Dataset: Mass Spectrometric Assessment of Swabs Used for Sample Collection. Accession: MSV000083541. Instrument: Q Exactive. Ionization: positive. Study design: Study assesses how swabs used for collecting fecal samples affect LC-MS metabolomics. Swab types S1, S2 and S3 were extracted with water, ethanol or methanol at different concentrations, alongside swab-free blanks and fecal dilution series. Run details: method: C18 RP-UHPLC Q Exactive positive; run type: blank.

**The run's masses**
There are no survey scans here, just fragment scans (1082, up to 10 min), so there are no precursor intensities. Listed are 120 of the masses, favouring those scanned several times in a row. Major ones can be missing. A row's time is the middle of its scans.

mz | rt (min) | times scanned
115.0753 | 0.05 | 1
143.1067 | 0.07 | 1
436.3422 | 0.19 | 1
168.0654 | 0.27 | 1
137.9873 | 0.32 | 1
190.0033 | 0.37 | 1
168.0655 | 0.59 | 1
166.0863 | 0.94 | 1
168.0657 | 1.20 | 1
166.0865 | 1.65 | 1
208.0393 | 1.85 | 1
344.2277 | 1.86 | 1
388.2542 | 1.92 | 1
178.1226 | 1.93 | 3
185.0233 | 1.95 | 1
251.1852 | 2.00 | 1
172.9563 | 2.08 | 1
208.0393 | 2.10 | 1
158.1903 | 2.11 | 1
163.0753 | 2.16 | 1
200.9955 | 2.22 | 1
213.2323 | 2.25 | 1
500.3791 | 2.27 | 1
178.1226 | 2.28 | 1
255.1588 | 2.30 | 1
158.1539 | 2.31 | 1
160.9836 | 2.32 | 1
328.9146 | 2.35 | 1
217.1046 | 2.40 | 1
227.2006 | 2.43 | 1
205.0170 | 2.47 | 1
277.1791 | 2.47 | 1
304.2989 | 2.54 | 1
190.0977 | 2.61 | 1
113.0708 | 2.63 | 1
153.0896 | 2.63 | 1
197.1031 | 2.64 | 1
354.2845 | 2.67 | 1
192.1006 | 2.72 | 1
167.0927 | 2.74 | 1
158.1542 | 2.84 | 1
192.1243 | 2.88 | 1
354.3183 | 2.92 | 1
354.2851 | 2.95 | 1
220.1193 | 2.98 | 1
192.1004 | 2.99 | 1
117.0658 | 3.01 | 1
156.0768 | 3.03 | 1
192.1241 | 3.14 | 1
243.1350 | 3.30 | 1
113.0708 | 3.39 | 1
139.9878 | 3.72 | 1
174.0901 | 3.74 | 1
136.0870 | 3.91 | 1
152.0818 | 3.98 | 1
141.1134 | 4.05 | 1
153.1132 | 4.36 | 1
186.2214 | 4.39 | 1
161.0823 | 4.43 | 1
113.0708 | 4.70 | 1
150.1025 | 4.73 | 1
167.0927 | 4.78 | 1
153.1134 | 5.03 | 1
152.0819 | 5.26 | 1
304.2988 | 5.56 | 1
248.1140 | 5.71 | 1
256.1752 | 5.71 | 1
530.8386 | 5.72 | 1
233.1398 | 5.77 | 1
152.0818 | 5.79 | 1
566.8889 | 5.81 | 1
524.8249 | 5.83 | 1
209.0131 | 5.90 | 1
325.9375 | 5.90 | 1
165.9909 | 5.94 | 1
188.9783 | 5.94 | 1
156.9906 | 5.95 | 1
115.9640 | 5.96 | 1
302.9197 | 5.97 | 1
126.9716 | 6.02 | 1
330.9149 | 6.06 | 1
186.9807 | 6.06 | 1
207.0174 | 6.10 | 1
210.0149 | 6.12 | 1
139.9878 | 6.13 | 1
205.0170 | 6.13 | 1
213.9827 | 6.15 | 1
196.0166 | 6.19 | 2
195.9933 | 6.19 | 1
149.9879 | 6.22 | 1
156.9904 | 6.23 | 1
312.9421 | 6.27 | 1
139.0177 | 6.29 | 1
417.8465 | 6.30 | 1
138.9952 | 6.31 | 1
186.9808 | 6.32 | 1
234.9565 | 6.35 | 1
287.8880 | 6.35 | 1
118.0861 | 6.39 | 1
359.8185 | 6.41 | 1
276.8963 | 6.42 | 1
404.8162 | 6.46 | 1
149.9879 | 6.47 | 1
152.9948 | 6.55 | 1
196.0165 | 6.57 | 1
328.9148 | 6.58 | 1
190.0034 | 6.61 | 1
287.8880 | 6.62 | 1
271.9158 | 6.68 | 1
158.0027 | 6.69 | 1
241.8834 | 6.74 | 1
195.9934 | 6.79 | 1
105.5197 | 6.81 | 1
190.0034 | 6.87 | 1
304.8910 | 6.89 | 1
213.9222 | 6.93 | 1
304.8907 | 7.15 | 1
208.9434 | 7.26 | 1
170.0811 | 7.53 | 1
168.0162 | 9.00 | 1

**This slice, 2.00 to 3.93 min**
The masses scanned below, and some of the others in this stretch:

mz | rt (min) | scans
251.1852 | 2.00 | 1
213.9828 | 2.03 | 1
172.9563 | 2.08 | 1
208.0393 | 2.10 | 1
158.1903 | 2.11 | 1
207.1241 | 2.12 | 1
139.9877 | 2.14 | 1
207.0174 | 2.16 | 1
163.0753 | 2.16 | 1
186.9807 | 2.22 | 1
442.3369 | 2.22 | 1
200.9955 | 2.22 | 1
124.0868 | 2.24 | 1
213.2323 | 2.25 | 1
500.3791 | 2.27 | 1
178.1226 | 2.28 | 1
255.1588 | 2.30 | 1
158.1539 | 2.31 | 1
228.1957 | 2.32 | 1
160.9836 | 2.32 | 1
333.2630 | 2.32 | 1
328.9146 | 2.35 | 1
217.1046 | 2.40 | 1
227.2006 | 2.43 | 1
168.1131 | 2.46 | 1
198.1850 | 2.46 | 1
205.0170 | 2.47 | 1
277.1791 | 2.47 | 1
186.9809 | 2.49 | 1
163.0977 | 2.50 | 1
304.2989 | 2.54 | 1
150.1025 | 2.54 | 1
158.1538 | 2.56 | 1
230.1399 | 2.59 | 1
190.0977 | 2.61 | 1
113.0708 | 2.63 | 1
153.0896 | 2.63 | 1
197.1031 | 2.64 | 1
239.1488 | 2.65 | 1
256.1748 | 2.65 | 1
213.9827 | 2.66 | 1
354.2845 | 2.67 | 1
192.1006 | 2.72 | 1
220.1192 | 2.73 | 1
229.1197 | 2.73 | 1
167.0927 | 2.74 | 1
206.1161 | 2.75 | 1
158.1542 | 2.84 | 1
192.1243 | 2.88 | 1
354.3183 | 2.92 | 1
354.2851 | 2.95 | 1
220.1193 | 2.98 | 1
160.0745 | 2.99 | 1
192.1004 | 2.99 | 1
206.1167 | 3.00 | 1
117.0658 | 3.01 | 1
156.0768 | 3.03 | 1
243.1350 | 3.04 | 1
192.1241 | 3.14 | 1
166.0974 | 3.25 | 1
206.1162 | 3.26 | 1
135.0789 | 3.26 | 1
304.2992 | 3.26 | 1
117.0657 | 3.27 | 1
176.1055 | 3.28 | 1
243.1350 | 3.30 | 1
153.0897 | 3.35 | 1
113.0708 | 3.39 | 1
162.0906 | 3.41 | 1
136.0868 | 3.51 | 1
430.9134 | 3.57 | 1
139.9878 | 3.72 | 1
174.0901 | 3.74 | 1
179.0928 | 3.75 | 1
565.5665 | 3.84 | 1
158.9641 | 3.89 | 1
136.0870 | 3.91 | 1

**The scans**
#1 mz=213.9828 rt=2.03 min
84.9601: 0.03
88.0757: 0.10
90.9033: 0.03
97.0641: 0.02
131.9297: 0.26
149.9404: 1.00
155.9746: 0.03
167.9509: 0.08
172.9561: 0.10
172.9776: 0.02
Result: Reads as inorganic or metal-containing ion. (p = 0.80)

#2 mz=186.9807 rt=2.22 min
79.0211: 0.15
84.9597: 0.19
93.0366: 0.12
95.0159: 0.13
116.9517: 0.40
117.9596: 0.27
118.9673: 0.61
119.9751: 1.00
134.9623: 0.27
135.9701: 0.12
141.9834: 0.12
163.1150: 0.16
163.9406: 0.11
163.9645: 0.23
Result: Reads as inorganic or metal-containing ion. (p = 0.80)

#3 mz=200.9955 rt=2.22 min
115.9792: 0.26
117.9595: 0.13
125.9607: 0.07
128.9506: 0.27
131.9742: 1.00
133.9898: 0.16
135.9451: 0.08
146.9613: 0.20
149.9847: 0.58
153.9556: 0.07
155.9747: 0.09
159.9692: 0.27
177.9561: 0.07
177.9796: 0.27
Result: Reads as inorganic or metal-containing ion. (p = 0.80)

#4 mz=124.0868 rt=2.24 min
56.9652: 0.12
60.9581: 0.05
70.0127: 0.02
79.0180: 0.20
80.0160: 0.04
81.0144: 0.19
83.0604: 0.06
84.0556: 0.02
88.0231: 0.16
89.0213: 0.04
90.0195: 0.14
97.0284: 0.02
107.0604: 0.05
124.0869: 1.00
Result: Best ion formula, uncertain: C6H10N3+.

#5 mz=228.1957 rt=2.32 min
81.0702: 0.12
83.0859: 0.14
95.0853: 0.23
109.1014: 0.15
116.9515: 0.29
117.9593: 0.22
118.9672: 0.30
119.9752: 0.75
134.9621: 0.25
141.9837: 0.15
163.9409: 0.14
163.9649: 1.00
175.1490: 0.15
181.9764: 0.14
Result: Ion formula C13H26NO2+; adduct and structure open. A better scan would help confirm this. Some main peaks are unassigned, so the spectrum may be mixed.

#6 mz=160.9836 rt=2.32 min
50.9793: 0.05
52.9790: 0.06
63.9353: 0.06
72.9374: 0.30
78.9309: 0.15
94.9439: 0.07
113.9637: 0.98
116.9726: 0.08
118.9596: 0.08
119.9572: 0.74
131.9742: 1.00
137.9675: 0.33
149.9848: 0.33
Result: Reads as inorganic or metal-containing ion. (p = 0.80)

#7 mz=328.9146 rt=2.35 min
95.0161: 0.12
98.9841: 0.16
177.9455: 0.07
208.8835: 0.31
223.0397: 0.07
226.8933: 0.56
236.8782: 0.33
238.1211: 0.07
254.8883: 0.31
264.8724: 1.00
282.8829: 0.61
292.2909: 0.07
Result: Reads as inorganic or metal-containing ion. (p = 0.80)

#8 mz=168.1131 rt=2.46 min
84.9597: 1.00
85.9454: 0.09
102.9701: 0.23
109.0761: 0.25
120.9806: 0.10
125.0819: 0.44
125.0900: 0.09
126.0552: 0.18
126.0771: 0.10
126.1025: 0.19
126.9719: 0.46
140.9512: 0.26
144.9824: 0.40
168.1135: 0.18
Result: C8H14N3O+; most likely C8H13N3O as [M+H]+. No structure assigned. Some main peaks are unassigned, so the spectrum may be mixed.

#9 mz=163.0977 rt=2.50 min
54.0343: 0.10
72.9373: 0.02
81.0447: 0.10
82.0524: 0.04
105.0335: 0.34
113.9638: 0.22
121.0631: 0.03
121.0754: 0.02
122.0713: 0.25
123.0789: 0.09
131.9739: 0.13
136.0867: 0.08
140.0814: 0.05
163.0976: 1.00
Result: Best ion formula, uncertain: C8H11N4+.

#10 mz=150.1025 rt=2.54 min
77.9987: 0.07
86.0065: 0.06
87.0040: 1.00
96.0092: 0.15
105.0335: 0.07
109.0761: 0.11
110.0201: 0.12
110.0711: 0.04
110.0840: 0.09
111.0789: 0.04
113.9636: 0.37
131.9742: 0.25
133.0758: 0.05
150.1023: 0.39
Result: Best ion formula, uncertain: C8H12N3+. This spectrum alone may not be enough to confirm it. Some main peaks are unassigned, so the spectrum may be mixed.

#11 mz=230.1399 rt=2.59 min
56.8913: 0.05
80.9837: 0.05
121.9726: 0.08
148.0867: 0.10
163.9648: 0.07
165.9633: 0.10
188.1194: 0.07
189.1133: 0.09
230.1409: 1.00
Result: Ion formula C12H16N5+; adduct and structure open. Another ion of the same compound would help confirm this.

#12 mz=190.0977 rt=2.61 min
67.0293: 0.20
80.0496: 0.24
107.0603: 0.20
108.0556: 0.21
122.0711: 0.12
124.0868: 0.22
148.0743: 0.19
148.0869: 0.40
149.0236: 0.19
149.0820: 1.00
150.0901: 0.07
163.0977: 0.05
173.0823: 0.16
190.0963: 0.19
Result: Best ion formula, uncertain: C10H12N3O+. (p = 0.50).
Peak assignments: 190.0963 = precursor; 148.0869 = C8H10N3+ loss of C2H2O; 124.0868 = C6H10N3+ loss of C4H2O; 122.0711 = C6H8N3+ loss of C4H4O; 108.0556 = C5H6N3+ loss of C5H6O; 107.0603 = C6H7N2+ loss of C4H5NO; 80.0496 = C5H6N+; 67.0293 = C3H3N2+

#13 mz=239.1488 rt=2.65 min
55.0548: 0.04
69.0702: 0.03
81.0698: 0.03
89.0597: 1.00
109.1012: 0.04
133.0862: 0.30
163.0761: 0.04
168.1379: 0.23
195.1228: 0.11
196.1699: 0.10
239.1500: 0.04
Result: [M+H]+ of C10H22O6, probably pentaethylene glycol, OCCOCCOCCOCCOCCO. (p = 0.71).
Possible structures for C10H22O6 [M+H]+ (probability): pentaethylene glycol, OCCOCCOCCOCCOCCO 0.71; something else 0.29
Peak assignments: 239.1500 = precursor; 195.1228 = C8H19O5+ loss of C2H4O; 133.0862 = C6H13O3+; 89.0597 = C4H9O2+; 55.0548 = C4H7+

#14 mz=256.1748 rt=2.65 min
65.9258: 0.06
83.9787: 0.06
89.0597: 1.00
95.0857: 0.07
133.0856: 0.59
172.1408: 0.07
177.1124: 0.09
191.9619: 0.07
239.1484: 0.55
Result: Appears at about the same time as scan 13, and the two masses fit one molecule, C10H22O6, as [M+H]+ there and [M+NH4]+ here. [M+NH4]+ of C10H22O6; probably pentaethylene glycol, OCCOCCOCCOCCOCCO or a near isomer. (p = 0.74).
Possible structures for C10H22O6 [M+NH4]+ (probability): pentaethylene glycol, OCCOCCOCCOCCOCCO 0.45; something else 0.55
Peak assignments: 239.1484 = C10H23O6+ loss of NH3; 177.1124 = C8H17O4+; 133.0856 = C6H13O3+; 95.0857 = C7H11+; 89.0597 = C4H9O2+

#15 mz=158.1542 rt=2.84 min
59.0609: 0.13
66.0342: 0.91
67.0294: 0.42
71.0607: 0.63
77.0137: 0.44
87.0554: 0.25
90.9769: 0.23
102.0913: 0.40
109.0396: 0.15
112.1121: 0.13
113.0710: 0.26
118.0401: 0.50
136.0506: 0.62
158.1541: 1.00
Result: C9H20NO+; most likely C9H19NO as [M+H]+. No structure assigned. Some main peaks are unassigned, so the spectrum may be mixed.

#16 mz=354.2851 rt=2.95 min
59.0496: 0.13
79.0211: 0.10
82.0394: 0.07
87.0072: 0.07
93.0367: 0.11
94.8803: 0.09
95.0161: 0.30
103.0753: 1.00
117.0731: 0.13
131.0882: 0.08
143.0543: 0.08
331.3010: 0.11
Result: Not annotated.

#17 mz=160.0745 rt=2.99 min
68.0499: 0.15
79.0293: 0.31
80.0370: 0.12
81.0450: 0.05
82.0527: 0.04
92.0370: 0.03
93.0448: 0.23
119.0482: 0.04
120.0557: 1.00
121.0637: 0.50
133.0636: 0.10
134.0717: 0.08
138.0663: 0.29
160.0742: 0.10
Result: Unknown.

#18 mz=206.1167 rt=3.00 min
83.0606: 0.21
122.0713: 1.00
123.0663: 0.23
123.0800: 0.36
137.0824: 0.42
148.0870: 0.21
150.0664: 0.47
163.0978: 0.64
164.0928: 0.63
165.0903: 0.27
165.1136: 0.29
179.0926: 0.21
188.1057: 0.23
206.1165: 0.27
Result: Neutral losses: H2O to 188.1057.

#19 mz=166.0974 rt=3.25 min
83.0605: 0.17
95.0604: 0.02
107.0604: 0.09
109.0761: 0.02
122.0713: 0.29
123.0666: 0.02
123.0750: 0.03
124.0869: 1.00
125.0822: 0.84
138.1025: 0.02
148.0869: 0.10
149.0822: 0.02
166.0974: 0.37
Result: C8H12N3O+; most likely C8H11N3O as [M+H]+. No structure assigned. (p = 0.88).
Possible structures for C8H11N3O [M+H]+ (probability): N-[(2-methylpyrimidin-4-yl)methyl]acetamide, CC(=O)NCc1ccnc(C)n1 0.05; CC(=O)Cc1cnc(C)nc1N (in silico) 0.05; Cc1ncc(CCC=O)c(N)n1 (in silico) 0.03; something else 0.87
Peak assignments: 166.0974 = precursor; 148.0869 = C8H10N3+ loss of H2O; 124.0869 = C6H10N3+ loss of C2H2O; 122.0713 = C6H8N3+ loss of C2H4O; 107.0604 = C6H7N2+ loss of C2H5NO; 83.0605 = C4H7N2+ loss of C4H5NO

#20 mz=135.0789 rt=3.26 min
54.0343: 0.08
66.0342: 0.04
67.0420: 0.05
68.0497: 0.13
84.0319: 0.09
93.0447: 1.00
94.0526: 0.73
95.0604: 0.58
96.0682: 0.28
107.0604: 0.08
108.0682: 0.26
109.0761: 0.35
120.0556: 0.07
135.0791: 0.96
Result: Neutral losses: HCN to 108.0682.

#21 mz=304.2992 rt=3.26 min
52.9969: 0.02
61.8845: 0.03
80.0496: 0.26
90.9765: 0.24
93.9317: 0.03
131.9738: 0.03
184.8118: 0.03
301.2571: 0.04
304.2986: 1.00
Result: Ion formula C21H38N+; adduct and structure open.

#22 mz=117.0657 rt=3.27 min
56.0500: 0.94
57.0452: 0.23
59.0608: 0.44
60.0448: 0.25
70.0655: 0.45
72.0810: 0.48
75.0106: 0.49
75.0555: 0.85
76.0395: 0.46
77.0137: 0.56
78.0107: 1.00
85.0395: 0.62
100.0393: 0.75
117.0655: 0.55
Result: Ion formula C4H9N2O2+; adduct and structure open. (p = 1.00).
Peak assignments: 117.0655 = precursor; 100.0393 = C4H6NO2+ loss of NH3; 85.0395 = C3H5N2O+ loss of CH4O; 76.0395 = C2H6NO2+ loss of C2H3N; 75.0555 = C2H7N2O+ loss of C2H2O; 60.0448 = C2H6NO+ loss of C2H3NO; 59.0608 = C2H7N2+ loss of C2H2O2; 57.0452 = C2H5N2+ loss of C2H4O2; 56.0500 = C3H6N+ loss of CH3NO2

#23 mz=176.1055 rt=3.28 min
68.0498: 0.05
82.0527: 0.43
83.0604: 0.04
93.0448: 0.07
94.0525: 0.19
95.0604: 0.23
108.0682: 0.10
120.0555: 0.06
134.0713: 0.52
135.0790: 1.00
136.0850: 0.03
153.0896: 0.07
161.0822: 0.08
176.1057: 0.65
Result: Best ion formula, uncertain: C9H15NNaO+. Another ion of the same compound would help confirm this.

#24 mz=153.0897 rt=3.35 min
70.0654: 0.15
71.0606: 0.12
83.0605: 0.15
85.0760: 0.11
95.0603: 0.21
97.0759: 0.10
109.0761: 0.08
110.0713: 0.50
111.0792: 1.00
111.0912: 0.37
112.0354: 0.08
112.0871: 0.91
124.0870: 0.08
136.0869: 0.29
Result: Neutral losses: C2H2O to 111.0792.

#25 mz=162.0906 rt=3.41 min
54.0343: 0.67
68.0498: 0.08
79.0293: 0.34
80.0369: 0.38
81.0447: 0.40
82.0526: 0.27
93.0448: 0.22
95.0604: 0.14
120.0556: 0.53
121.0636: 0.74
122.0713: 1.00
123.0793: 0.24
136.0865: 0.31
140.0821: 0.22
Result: Unassigned.

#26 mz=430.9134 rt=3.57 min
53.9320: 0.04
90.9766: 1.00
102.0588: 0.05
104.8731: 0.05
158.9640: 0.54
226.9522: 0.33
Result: Reads as salt cluster ion. (p = 0.84)

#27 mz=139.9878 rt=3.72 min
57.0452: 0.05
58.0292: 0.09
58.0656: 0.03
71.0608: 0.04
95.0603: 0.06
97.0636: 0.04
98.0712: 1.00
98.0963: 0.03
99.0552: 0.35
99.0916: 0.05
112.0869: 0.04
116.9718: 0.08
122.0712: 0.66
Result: Not annotated.

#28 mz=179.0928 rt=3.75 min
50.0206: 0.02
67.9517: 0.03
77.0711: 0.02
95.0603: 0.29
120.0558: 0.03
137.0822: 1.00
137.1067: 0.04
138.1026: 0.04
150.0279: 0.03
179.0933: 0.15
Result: C8H11N4O+; most likely C8H10N4O as [M+H]+. No structure assigned. (p = 0.89).
Peak assignments: 179.0933 = precursor; 137.0822 = C6H9N4+ loss of C2H2O; 95.0603 = C5H7N2+ loss of C3H4N2O

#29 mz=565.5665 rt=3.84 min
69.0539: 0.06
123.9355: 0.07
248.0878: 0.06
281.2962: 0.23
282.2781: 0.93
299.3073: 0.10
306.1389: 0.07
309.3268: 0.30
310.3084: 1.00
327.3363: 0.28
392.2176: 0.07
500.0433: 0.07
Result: Ion formula C36H73N2O2+; adduct and structure open. (p = 1.00).
Peak assignments: 327.3363 = C20H43N2O+; 309.3268 = C20H41N2+; 282.2781 = C18H36NO+; 281.2962 = C18H37N2+

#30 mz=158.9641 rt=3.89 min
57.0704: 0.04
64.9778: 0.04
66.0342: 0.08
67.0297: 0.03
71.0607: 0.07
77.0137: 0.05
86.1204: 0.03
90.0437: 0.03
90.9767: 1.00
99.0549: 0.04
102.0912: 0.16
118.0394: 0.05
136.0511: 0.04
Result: Reads as salt cluster ion. (p = 0.80)

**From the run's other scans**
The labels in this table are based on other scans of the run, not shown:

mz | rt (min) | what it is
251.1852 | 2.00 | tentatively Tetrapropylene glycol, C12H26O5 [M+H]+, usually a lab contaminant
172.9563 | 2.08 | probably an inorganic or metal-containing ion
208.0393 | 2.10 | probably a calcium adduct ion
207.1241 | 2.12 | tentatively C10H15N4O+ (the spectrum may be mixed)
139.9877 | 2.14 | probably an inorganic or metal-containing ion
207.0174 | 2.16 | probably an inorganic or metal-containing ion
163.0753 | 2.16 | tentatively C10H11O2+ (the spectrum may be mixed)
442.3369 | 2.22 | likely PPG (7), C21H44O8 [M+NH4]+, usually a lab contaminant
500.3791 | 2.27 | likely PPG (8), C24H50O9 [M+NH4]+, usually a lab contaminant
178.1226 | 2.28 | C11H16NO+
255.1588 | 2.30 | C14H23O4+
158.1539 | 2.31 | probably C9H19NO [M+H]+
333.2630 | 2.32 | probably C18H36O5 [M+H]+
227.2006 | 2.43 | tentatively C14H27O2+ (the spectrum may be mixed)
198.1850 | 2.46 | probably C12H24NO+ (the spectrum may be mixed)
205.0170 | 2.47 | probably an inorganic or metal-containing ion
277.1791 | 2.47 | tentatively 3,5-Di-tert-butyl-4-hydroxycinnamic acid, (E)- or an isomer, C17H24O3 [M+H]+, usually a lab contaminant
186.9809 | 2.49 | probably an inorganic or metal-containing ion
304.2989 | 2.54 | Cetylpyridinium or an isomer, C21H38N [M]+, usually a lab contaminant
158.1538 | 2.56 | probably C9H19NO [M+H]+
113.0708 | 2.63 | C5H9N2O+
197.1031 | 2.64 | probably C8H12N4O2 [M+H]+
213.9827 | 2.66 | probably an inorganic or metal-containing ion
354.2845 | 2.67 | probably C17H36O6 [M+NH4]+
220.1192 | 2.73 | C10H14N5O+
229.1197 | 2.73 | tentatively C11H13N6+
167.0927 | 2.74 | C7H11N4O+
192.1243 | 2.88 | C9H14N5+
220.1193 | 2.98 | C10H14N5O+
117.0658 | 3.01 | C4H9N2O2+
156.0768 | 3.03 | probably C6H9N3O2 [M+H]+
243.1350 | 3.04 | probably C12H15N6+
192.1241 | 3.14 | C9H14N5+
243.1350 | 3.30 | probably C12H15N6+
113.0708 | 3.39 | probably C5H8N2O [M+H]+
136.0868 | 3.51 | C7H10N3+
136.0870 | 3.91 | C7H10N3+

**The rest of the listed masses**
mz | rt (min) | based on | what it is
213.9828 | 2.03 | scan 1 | probably an inorganic or metal-containing ion
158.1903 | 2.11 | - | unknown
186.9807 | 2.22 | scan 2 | probably an inorganic or metal-containing ion
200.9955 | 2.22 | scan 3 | probably an inorganic or metal-containing ion
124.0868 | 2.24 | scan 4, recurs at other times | tentatively C6H10N3+ (perhaps background, or a peak's tail)
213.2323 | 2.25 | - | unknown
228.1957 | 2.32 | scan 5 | probably C13H26NO2+ (the spectrum may be mixed)
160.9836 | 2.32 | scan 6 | probably an inorganic or metal-containing ion
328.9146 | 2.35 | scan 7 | probably an inorganic or metal-containing ion
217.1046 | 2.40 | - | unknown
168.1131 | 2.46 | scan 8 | probably C8H13N3O [M+H]+ (the spectrum may be mixed)
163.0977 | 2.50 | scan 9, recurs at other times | tentatively C8H11N4+ (perhaps background, or a peak's tail)
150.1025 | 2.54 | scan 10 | tentatively C8H12N3+ (the spectrum may be mixed)
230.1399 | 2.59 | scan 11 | probably C12H16N5+
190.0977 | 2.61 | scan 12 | tentatively C10H12N3O+
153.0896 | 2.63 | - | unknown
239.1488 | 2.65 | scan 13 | likely pentaethylene glycol, C10H22O6 [M+H]+, usually a lab contaminant
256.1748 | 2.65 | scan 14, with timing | probably [M+NH4]+ of the molecule that gives 239.1488 (likely pentaethylene glycol), usually a lab contaminant
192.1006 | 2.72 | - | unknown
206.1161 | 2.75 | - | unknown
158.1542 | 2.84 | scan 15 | probably C9H19NO [M+H]+ (the spectrum may be mixed)
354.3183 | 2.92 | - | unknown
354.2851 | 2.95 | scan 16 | unknown
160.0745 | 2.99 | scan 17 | unknown
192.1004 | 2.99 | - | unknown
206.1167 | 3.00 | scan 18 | unknown
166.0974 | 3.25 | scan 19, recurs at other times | probably C8H11N3O [M+H]+ (perhaps background, or a peak's tail)
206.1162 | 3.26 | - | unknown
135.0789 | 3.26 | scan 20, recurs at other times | unknown (perhaps background, or a peak's tail)
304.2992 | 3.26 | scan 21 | probably C21H38N+
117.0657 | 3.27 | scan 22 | C4H9N2O2+
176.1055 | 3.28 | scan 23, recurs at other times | tentatively C9H15NNaO+ (perhaps background, or a peak's tail)
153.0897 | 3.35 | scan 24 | unknown
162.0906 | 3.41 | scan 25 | unknown
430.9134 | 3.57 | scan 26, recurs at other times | probably a salt cluster ion (perhaps background, or a peak's tail)
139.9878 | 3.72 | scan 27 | unknown
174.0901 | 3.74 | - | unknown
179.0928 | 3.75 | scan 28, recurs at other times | probably C8H10N4O [M+H]+ (perhaps background, or a peak's tail)
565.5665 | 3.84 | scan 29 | C36H73N2O2+
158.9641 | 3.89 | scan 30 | probably a salt cluster ion

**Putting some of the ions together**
- At 2.65 min, 2 masses probably come from one molecule, likely pentaethylene glycol (C10H22O6), usually a lab contaminant: 239.1488 [M+H]+ and 256.1748 [M+NH4]+.